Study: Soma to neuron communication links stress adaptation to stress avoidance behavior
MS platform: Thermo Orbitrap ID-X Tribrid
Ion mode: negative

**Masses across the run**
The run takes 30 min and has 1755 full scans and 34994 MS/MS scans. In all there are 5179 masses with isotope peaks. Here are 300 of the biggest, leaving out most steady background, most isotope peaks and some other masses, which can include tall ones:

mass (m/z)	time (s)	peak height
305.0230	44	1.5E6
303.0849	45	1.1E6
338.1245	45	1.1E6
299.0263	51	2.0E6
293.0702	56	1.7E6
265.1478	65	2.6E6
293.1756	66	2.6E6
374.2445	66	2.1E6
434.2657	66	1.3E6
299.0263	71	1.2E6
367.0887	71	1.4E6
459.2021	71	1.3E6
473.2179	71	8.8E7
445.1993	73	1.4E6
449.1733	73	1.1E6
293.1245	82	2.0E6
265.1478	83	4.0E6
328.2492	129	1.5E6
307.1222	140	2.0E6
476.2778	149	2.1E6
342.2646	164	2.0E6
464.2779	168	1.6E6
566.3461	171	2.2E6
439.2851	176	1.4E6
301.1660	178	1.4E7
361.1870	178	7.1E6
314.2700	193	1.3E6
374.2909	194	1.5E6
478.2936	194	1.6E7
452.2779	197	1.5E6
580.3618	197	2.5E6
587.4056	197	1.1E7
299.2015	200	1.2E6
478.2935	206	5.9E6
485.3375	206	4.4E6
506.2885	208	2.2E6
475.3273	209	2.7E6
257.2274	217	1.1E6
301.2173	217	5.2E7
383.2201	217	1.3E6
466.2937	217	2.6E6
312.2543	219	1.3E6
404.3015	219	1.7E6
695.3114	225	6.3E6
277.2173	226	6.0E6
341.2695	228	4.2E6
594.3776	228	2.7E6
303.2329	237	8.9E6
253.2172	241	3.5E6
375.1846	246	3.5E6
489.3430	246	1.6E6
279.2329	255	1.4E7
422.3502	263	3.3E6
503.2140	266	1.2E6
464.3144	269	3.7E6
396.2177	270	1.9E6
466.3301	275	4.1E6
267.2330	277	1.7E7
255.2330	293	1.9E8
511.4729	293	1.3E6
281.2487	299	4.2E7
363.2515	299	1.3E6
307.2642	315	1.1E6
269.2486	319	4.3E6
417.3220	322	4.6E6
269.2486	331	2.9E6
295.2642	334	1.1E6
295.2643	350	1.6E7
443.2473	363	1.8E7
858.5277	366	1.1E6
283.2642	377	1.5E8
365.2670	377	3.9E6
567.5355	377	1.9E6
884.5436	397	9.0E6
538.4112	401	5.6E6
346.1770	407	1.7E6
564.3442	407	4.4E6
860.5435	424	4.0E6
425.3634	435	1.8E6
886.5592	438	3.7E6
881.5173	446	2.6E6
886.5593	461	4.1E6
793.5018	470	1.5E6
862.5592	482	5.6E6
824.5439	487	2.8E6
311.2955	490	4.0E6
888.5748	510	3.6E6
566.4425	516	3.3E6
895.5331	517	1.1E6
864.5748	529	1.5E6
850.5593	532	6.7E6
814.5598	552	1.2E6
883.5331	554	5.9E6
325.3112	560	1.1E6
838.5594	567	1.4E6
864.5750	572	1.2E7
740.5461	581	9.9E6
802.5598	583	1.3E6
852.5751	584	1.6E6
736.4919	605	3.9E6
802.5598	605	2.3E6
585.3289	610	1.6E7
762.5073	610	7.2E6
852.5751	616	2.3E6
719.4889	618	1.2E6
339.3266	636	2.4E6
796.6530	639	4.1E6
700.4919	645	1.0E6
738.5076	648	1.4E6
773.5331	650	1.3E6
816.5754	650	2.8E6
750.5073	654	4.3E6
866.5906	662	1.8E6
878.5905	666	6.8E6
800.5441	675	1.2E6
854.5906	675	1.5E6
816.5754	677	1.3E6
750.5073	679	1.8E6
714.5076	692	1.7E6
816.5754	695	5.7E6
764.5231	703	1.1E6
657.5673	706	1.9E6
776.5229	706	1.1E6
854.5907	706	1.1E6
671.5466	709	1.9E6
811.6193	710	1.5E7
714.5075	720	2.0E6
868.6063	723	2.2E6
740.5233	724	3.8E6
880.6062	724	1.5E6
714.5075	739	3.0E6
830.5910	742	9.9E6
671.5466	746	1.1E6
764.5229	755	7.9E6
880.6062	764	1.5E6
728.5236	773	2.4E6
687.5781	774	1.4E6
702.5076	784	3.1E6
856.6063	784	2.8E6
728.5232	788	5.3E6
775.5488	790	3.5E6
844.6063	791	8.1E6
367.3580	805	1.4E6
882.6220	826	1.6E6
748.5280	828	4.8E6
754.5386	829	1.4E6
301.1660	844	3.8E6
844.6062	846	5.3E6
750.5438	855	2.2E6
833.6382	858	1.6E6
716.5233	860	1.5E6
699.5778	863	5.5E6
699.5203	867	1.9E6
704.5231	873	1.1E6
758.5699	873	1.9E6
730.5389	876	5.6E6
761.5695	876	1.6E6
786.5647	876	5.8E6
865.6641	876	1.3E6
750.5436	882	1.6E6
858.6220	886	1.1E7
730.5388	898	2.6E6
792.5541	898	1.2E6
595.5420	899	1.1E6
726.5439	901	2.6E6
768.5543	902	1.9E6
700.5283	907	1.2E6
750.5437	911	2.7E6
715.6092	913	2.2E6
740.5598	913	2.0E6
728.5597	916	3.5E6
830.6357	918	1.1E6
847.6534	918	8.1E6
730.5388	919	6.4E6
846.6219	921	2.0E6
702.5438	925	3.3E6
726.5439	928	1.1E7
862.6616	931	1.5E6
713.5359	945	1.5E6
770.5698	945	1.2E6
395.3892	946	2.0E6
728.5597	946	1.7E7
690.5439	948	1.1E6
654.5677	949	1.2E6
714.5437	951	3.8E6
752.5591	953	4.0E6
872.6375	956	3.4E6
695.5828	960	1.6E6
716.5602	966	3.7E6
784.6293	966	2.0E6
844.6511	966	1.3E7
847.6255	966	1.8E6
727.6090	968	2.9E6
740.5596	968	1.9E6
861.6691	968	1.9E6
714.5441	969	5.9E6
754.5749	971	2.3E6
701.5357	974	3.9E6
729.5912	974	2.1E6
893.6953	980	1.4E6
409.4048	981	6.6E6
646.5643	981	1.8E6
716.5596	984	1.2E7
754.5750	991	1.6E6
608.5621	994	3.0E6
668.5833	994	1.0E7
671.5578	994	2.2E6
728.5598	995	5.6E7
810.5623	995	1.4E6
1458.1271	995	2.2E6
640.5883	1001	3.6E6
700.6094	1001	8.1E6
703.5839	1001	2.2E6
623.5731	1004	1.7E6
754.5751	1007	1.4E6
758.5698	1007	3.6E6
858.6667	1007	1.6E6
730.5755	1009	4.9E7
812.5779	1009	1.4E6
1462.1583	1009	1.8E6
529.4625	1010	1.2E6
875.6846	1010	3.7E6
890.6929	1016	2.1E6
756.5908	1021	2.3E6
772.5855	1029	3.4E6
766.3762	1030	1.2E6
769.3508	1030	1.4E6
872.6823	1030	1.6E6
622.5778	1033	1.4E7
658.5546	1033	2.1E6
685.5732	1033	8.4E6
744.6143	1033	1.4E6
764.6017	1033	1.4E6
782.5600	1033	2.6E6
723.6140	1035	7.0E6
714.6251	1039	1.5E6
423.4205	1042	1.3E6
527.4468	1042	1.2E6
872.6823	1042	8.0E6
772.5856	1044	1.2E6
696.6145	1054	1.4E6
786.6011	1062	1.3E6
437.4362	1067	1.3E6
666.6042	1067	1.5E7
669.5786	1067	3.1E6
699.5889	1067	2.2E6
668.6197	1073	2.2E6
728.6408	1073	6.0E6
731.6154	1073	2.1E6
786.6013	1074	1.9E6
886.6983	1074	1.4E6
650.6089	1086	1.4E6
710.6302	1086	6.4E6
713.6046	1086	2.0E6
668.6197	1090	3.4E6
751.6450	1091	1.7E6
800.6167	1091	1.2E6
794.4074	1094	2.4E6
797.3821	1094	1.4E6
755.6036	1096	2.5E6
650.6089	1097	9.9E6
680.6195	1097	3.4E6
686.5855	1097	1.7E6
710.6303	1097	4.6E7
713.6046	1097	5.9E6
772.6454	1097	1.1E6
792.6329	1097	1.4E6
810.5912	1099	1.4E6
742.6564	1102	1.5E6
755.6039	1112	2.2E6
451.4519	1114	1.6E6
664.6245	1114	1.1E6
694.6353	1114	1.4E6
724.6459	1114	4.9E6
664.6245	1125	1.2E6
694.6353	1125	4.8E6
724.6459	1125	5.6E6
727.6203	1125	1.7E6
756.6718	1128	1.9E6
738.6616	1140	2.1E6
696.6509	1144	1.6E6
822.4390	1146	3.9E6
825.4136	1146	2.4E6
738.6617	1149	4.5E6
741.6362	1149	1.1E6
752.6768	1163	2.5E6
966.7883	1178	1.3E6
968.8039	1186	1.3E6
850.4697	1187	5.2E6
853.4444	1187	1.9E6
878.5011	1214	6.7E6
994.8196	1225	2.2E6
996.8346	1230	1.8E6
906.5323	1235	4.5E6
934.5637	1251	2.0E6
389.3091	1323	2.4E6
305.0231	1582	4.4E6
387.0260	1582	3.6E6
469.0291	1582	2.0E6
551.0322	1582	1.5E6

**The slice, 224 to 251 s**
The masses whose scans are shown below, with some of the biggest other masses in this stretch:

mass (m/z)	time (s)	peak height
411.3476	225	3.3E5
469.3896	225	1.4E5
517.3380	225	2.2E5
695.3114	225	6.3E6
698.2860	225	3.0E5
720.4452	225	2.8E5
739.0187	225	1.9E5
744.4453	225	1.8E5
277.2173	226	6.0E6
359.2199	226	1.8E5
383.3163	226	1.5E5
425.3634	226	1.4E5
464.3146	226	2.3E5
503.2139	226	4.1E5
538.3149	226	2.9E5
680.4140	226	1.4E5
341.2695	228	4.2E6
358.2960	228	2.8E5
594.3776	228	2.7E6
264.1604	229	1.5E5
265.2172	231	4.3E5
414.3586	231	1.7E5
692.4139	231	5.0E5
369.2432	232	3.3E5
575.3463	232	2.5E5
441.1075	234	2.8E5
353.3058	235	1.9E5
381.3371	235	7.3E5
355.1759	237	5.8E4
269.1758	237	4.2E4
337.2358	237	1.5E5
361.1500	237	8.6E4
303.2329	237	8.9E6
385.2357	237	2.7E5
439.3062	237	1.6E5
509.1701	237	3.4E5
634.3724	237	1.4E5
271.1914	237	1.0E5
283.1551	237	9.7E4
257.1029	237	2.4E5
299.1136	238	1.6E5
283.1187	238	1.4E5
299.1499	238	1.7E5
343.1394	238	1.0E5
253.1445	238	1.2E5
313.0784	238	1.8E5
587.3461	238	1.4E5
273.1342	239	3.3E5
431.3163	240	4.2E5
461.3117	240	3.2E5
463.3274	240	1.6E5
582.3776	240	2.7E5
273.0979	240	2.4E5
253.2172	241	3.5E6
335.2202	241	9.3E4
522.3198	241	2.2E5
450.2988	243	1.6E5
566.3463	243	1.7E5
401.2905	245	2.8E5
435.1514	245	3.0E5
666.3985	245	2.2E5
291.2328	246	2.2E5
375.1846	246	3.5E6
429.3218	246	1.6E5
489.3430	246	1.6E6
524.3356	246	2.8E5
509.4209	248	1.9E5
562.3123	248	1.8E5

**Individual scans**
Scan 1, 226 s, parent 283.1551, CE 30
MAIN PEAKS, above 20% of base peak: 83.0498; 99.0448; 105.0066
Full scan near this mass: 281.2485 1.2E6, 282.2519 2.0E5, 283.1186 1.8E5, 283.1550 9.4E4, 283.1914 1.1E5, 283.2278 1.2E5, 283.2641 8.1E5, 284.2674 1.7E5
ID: Ion C15H23O5-, likely [M-H]- of C15H24O5; structure open. (p = 0.72) The spectrum may be mixed.
Annotated peaks: m/z 83.0498 C5H7O- | m/z 99.0448 C5H7O2-

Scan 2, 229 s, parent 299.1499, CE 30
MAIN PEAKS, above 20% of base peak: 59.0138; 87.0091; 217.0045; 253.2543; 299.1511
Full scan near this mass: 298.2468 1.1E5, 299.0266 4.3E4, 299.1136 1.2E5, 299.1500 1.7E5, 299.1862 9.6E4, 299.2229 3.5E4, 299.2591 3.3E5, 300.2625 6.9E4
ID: Ion formula C15H23O6-; adduct and structure open. This ion alone may not settle the call. (p = 0.92).
Annotated peaks: m/z 59.0138 C2H3O2- | m/z 87.0091 C3H3O3- | m/z 299.1511 precursor

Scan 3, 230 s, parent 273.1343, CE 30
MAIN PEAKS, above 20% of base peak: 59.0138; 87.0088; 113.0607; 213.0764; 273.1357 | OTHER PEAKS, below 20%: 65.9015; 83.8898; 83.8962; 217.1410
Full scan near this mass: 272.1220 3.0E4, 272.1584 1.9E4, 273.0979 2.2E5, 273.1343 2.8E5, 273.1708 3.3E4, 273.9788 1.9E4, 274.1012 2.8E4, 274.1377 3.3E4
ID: Ion formula C13H21O6-; adduct and structure open. (p = 1.00).
Annotated peaks: m/z 59.0138 C2H3O2- | m/z 87.0088 C3H3O3- | m/z 113.0607 C6H9O2- | m/z 213.0764 C10H13O5- | m/z 273.1357 precursor

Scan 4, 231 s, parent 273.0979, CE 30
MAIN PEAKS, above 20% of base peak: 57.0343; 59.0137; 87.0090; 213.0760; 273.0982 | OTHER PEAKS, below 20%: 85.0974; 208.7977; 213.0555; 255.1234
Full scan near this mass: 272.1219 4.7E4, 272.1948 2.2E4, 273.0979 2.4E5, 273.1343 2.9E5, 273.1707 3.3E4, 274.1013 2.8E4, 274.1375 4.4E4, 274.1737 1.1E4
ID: Ion formula C12H17O7-; adduct and structure open. (p = 0.99).
Annotated peaks: m/z 57.0343 C3H5O- | m/z 59.0137 C2H3O2- | m/z 87.0090 C3H3O3- | m/z 213.0760 C10H13O5- | m/z 273.0982 precursor

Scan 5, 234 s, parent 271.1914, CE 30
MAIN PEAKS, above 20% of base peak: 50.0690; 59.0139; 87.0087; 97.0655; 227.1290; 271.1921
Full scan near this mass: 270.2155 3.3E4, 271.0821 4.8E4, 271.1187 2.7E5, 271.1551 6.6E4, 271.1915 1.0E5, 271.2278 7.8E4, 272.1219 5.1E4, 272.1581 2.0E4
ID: Ion formula C15H27O4-; adduct and structure open. (p = 0.90).
Annotated peaks: m/z 59.0139 C2H3O2- | m/z 87.0087 C3H3O3- | m/z 97.0655 C6H9O- | m/z 227.1290 C12H19O4- | m/z 271.1921 precursor

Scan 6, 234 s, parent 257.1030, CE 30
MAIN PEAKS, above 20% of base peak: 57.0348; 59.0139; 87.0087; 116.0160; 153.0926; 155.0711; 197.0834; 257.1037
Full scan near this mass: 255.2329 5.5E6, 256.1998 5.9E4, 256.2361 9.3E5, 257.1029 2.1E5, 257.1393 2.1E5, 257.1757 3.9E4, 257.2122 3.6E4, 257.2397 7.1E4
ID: Ion formula C12H17O6-; adduct and structure open. (p = 0.99).
Annotated peaks: m/z 57.0348 C3H5O- | m/z 59.0139 C2H3O2- | m/z 87.0087 C3H3O3- | m/z 153.0926 C9H13O2- | m/z 155.0711 C8H11O3- | m/z 257.1037 precursor

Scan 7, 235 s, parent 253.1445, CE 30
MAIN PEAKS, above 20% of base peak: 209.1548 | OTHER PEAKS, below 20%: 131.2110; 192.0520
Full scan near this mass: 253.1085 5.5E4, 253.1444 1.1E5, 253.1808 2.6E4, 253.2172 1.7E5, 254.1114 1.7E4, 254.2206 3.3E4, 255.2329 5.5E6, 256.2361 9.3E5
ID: Ion C14H21O4-, likely [M-H]- of C14H22O4; structure open. This scan alone may not settle the call. (p = 0.73) The spectrum may be mixed.
Possible structures for C14H22O4 [M-H]- (probability): C=C1C(=O)OC(CCCCCCCC)C1C(=O)O: 23% | 4-methyl-2-octyl-5-oxo-2H-furan-3-carboxylic acid, CCCCCCCCC1OC(=O)C(C)=C1C(=O)O: 3% | not listed: 74%
Annotated peaks: m/z 209.1548 C13H21O2-

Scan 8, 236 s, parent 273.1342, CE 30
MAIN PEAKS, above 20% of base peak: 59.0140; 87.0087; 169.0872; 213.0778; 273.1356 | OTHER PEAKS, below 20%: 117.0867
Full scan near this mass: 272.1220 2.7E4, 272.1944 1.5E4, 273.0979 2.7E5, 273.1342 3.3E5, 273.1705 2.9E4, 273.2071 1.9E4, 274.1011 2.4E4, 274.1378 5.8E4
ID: Ion formula C13H21O6-; adduct and structure open. (p = 0.99).
Annotated peaks: m/z 59.0140 C2H3O2- | m/z 87.0087 C3H3O3- | m/z 169.0872 C9H13O3- | m/z 213.0778 C10H13O5- | m/z 273.1356 precursor

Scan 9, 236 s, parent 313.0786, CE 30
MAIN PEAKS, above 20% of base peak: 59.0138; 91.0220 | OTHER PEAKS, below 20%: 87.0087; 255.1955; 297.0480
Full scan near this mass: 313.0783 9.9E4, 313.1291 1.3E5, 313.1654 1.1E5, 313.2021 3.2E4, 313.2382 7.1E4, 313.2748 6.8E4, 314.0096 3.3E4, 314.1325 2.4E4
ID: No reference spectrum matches. Tentative formulas, best first: C11H21O6S2-, score 0.66. The first would be C11H22O6S2 as [M-H]-. Under C11H21O6S2-: peaks explained: 297.0480 C10H17O6S2-, 91.0220 C3H7OS-, 87.0087 C3H3O3-, 59.0138 C2H3O2-. The spectrum may be mixed.

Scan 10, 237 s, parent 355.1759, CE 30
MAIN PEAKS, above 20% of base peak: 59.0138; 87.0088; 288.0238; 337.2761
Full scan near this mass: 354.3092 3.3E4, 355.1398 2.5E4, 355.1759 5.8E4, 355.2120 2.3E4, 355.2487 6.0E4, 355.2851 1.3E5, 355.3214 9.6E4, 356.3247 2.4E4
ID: Tentative composition C18H27O7-. (p = 0.85) The spectrum may be mixed.
Annotated peaks: m/z 59.0138 C2H3O2- | m/z 87.0088 C3H3O3-

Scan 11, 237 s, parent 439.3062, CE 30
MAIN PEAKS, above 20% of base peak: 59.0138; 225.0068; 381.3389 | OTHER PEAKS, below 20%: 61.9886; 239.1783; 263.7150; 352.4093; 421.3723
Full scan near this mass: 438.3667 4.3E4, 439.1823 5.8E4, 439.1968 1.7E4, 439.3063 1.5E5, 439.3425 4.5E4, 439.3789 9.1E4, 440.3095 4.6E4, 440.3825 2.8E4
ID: Tentative composition C25H43O6-. This scan alone may not settle the call. The spectrum may be mixed.

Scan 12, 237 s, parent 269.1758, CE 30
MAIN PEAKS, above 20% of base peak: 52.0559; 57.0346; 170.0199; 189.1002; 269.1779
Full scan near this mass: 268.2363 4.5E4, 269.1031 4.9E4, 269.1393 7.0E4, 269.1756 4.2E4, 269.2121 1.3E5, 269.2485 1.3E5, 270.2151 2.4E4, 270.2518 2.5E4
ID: Tentative composition C15H25O4-. The spectrum may be mixed.

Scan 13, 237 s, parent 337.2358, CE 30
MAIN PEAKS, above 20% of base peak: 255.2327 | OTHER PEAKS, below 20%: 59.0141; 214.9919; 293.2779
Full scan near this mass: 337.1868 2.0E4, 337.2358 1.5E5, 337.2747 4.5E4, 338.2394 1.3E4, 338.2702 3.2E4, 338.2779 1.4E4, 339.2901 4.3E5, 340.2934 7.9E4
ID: Tentative composition C18H34NaO4-. This ion alone may not settle the call. (p = 0.78).
Annotated peaks: m/z 59.0141 C2H3O2- | m/z 255.2327 C16H31O2-

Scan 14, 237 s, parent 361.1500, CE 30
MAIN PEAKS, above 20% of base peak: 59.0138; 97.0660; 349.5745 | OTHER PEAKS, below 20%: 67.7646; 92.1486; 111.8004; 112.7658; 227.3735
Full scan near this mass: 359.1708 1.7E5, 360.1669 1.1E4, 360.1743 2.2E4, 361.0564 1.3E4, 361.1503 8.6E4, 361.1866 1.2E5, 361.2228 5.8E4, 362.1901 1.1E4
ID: Tentative composition C16H25O9-. (p = 0.66) The spectrum may be mixed.
Annotated peaks: m/z 59.0138 C2H3O2- | m/z 97.0660 C6H9O-

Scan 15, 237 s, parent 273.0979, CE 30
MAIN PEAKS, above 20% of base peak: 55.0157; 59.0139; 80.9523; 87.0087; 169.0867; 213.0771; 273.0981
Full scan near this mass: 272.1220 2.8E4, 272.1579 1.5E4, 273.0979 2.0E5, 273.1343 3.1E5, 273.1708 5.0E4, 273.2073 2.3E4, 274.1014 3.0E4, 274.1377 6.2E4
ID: Ion formula C12H17O7-; adduct and structure open. (p = 0.99).
Annotated peaks: m/z 59.0139 C2H3O2- | m/z 87.0087 C3H3O3- | m/z 169.0867 C9H13O3- | m/z 213.0771 C10H13O5- | m/z 273.0981 precursor

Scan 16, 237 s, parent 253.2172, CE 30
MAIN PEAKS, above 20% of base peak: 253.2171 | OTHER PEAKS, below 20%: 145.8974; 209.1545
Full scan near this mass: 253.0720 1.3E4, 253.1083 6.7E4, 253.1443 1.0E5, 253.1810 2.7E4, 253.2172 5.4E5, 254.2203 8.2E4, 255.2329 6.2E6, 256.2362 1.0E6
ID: Ion C16H29O2-, likely [M-H]- of C16H30O2; structure open. This scan alone may not settle the call. (p = 0.74).
Annotated peaks: m/z 209.1545 C13H21O2- | m/z 253.2171 precursor

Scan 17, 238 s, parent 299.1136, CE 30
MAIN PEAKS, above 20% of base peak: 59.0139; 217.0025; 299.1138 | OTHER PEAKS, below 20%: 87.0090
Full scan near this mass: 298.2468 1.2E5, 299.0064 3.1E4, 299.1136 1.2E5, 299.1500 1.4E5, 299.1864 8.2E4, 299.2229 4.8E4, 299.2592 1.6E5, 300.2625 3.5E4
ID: Tentative composition C14H19O7-. (p = 0.54) The spectrum may be mixed.
Annotated peaks: m/z 59.0139 C2H3O2- | m/z 87.0090 C3H3O3- | m/z 299.1138 precursor

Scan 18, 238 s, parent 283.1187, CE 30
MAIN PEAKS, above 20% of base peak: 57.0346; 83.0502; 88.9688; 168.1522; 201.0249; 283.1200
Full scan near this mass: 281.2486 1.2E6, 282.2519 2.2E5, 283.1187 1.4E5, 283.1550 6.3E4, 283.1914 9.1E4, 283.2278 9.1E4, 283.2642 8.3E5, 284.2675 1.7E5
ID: Ion formula C14H19O6-; adduct and structure open. This scan alone may not settle the call. (p = 0.93) The spectrum may be mixed.
Annotated peaks: m/z 57.0346 C3H5O- | m/z 83.0502 C5H7O- | m/z 283.1200 precursor

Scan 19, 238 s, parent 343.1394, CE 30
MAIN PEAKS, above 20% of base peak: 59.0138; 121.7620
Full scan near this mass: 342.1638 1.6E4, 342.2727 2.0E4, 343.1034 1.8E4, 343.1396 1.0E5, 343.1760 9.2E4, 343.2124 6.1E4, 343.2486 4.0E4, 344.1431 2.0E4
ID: Ion formula C16H23O8-; adduct and structure open. This scan alone may not settle the call. (p = 0.95) The spectrum may be mixed.
Annotated peaks: m/z 59.0138 C2H3O2-

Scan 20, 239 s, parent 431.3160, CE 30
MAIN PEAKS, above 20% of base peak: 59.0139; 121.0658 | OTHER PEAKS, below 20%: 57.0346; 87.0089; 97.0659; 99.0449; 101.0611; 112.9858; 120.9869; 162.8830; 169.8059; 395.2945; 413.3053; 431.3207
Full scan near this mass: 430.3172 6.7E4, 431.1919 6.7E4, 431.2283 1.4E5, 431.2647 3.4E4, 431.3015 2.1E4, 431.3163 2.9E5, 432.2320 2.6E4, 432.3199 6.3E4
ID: Ion C27H43O4-, likely [M-H]- of C27H44O4; structure open. (p = 0.94). Likely class: Steroids and steroid derivatives.
Possible structures for C27H44O4 [M-H]- (probability): CC(C)CC=CC(C)C1CCC2C3CC(O)C4(O)CC(O)CC(=O)C4(C)C3CCC12C: 10% | C=C1C(=CC=C2CCCC3(C)C2CCC3C(C)CCC(O)C(C)C)CC(O)(O)CC1O: 7% | C=C1C(=CC=C2CC(O)CC3(C)C2CCC3C(C)CCCC(C)(C)O)CC(O)CC1O: 5% | not listed: 78%
Annotated peaks: m/z 57.0346 C3H5O- | m/z 59.0139 C2H3O2- | m/z 87.0089 C3H3O3- | m/z 97.0659 C6H9O- | m/z 99.0449 C5H7O2- | m/z 101.0611 C5H9O2- | m/z 121.0658 C8H9O- | m/z 395.2945 C27H39O2- | m/z 413.3053 C27H41O3- | m/z 431.3207 precursor

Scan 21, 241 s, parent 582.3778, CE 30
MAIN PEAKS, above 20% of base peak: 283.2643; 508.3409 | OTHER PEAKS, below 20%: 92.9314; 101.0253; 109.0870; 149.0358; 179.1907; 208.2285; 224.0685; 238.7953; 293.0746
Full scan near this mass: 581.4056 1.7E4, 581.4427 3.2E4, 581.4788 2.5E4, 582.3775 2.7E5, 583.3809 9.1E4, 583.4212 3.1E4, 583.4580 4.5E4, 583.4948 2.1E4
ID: Tentatively the lipid LPC 18:0 (C26H54NO7P, [M+CH3COO]-). (p = 0.64).
Annotated peaks: m/z 224.0685 C7H15NO5P- | m/z 283.2643 C18H35O2- | m/z 508.3409 C25H51NO7P-

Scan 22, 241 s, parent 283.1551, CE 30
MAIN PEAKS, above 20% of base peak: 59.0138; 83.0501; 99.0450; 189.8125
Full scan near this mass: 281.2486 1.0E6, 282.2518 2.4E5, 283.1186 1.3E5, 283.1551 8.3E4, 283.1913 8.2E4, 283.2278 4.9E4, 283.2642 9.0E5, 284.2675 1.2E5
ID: Ion formula C15H23O5-; adduct and structure open. (p = 0.96).
Annotated peaks: m/z 59.0138 C2H3O2- | m/z 83.0501 C5H7O- | m/z 99.0450 C5H7O2-

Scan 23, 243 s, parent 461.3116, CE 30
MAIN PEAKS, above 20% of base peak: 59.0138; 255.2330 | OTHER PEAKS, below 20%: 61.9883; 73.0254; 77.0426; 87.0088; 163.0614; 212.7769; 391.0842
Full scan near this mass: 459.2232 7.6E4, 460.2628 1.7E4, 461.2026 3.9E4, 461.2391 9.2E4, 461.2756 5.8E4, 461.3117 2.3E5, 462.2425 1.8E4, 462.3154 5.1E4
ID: Ion formula C24H45O8-; adduct and structure open. This ion alone may not settle the call. (p = 0.96).
Annotated peaks: m/z 59.0138 C2H3O2- | m/z 87.0088 C3H3O3- | m/z 163.0614 C6H11O5- | m/z 255.2330 C16H31O2-

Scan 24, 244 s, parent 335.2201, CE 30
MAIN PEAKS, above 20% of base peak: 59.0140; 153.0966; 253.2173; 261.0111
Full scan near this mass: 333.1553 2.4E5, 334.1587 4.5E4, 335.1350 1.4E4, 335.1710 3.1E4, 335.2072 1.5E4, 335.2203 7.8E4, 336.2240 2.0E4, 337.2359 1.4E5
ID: Appears at about the same time as scan 16, and together they fit one molecule, C16H30O2, as [M-H]- there and [M-H+CH3COONa]- here. The ion is then C18H32NaO4-.
Annotated peaks: m/z 59.0140 C2H3O2- | m/z 253.2173 C16H29O2-

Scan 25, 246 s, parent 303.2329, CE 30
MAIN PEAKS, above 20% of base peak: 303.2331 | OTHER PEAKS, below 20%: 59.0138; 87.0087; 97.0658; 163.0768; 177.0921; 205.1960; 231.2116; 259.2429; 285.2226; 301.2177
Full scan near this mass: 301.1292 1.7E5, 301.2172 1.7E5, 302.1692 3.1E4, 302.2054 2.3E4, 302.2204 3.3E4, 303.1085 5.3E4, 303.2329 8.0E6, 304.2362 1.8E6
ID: C20H32O2, seen as [M-H]-: FA 20:4. Double-bond position and branching are not determined. (fatty acid).
Annotated peaks: m/z 59.0138 C2H3O2- | m/z 163.0768 C10H11O2- | m/z 177.0921 C11H13O2- | m/z 205.1960 C15H25- | m/z 231.2116 C17H27- | m/z 259.2429 C19H31- | m/z 285.2226 C20H29O- | m/z 303.2331 precursor

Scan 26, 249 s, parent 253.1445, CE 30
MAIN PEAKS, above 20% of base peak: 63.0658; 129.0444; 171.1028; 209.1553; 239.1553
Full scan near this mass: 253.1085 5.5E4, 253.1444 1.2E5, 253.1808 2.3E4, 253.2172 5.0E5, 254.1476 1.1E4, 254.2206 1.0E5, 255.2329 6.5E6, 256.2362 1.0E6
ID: Ion C14H21O4-, likely [M-H]- of C14H22O4; structure open. (p = 0.75) The spectrum may be mixed.
Possible structures for C14H22O4 [M-H]- (probability): C=C1C(=O)OC(CCCCCCCC)C1C(=O)O: 26% | 4-methyl-2-octyl-5-oxo-2H-furan-3-carboxylic acid, CCCCCCCCC1OC(=O)C(C)=C1C(=O)O: 5% | not listed: 69%
Annotated peaks: m/z 171.1028 C9H15O3- | m/z 209.1553 C13H21O2-

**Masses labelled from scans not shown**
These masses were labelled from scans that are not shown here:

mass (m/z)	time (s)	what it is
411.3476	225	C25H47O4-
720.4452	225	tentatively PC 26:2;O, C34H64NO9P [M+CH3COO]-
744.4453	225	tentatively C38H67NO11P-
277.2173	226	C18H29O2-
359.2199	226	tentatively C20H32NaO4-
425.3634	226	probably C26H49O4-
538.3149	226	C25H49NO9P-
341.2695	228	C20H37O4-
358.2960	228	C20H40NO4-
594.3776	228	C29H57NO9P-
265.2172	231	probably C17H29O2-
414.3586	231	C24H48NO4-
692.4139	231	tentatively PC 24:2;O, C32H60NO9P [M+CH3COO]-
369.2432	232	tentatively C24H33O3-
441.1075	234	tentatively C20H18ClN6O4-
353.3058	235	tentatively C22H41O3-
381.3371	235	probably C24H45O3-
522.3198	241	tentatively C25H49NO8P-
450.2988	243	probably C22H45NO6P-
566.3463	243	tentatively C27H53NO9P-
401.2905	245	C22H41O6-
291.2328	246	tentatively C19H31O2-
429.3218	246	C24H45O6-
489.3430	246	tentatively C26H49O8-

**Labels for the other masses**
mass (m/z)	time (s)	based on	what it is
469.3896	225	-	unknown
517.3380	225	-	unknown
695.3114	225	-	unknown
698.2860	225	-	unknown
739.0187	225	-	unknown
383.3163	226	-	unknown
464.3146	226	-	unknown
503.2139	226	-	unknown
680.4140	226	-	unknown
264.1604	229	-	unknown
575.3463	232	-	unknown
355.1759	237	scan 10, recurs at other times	tentatively C18H27O7- (the spectrum may be mixed) (perhaps background, or a peak's tail)
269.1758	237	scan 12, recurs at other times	tentatively C15H25O4- (the spectrum may be mixed) (perhaps background, or a peak's tail)
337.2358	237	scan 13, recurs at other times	tentatively C18H34NaO4- (perhaps background, or a peak's tail)
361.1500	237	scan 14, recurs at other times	tentatively C16H25O9- (the spectrum may be mixed) (perhaps background, or a peak's tail)
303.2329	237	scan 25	putatively FA 20:4, C20H32O2 [M-H]-
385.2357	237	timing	probably [M-H+CH3COONa]- of the molecule that gives 303.2329 (putatively FA 20:4)
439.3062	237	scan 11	tentatively C25H43O6- (the spectrum may be mixed)
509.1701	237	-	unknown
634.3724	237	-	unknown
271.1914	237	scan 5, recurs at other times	C15H27O4- (perhaps background, or a peak's tail)
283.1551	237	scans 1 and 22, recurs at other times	probably C15H24O5 [M-H]- (the spectrum may be mixed) (perhaps background, or a peak's tail)
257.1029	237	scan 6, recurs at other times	C12H17O6- (perhaps background, or a peak's tail)
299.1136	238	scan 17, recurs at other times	tentatively C14H19O7- (the spectrum may be mixed) (perhaps background, or a peak's tail)
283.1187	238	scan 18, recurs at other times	probably C14H19O6- (the spectrum may be mixed) (perhaps background, or a peak's tail)
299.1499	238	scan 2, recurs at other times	probably C15H23O6- (perhaps background, or a peak's tail)
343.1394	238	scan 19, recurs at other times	probably C16H23O8- (the spectrum may be mixed) (perhaps background, or a peak's tail)
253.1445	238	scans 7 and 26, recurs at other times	probably C14H22O4 [M-H]- (the spectrum may be mixed) (perhaps background, or a peak's tail)
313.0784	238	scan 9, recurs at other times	unknown (perhaps background, or a peak's tail)
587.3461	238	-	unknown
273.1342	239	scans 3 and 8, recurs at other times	C13H21O6- (perhaps background, or a peak's tail)
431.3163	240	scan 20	probably C27H44O4 [M-H]-
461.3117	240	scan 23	probably C24H45O8-
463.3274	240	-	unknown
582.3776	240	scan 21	tentatively LPC 18:0, C26H54NO7P [M+CH3COO]-
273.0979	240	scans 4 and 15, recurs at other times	C12H17O7- (perhaps background, or a peak's tail)
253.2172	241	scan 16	probably C16H30O2 [M-H]-
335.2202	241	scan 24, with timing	probably [M-H+CH3COONa]- of the molecule that gives 253.2172 (C16H30O2)
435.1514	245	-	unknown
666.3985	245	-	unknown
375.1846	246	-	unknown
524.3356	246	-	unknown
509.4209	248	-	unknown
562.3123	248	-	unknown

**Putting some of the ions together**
- At 237 s, 2 masses probably come from one molecule, putatively FA 20:4 (C20H32O2): 303.2329 [M-H]- and 385.2357 [M-H+CH3COONa]-.
- At 241 s, 2 masses probably come from one molecule, C16H30O2: 253.2172 [M-H]- and 335.2202 [M-H+CH3COONa]-.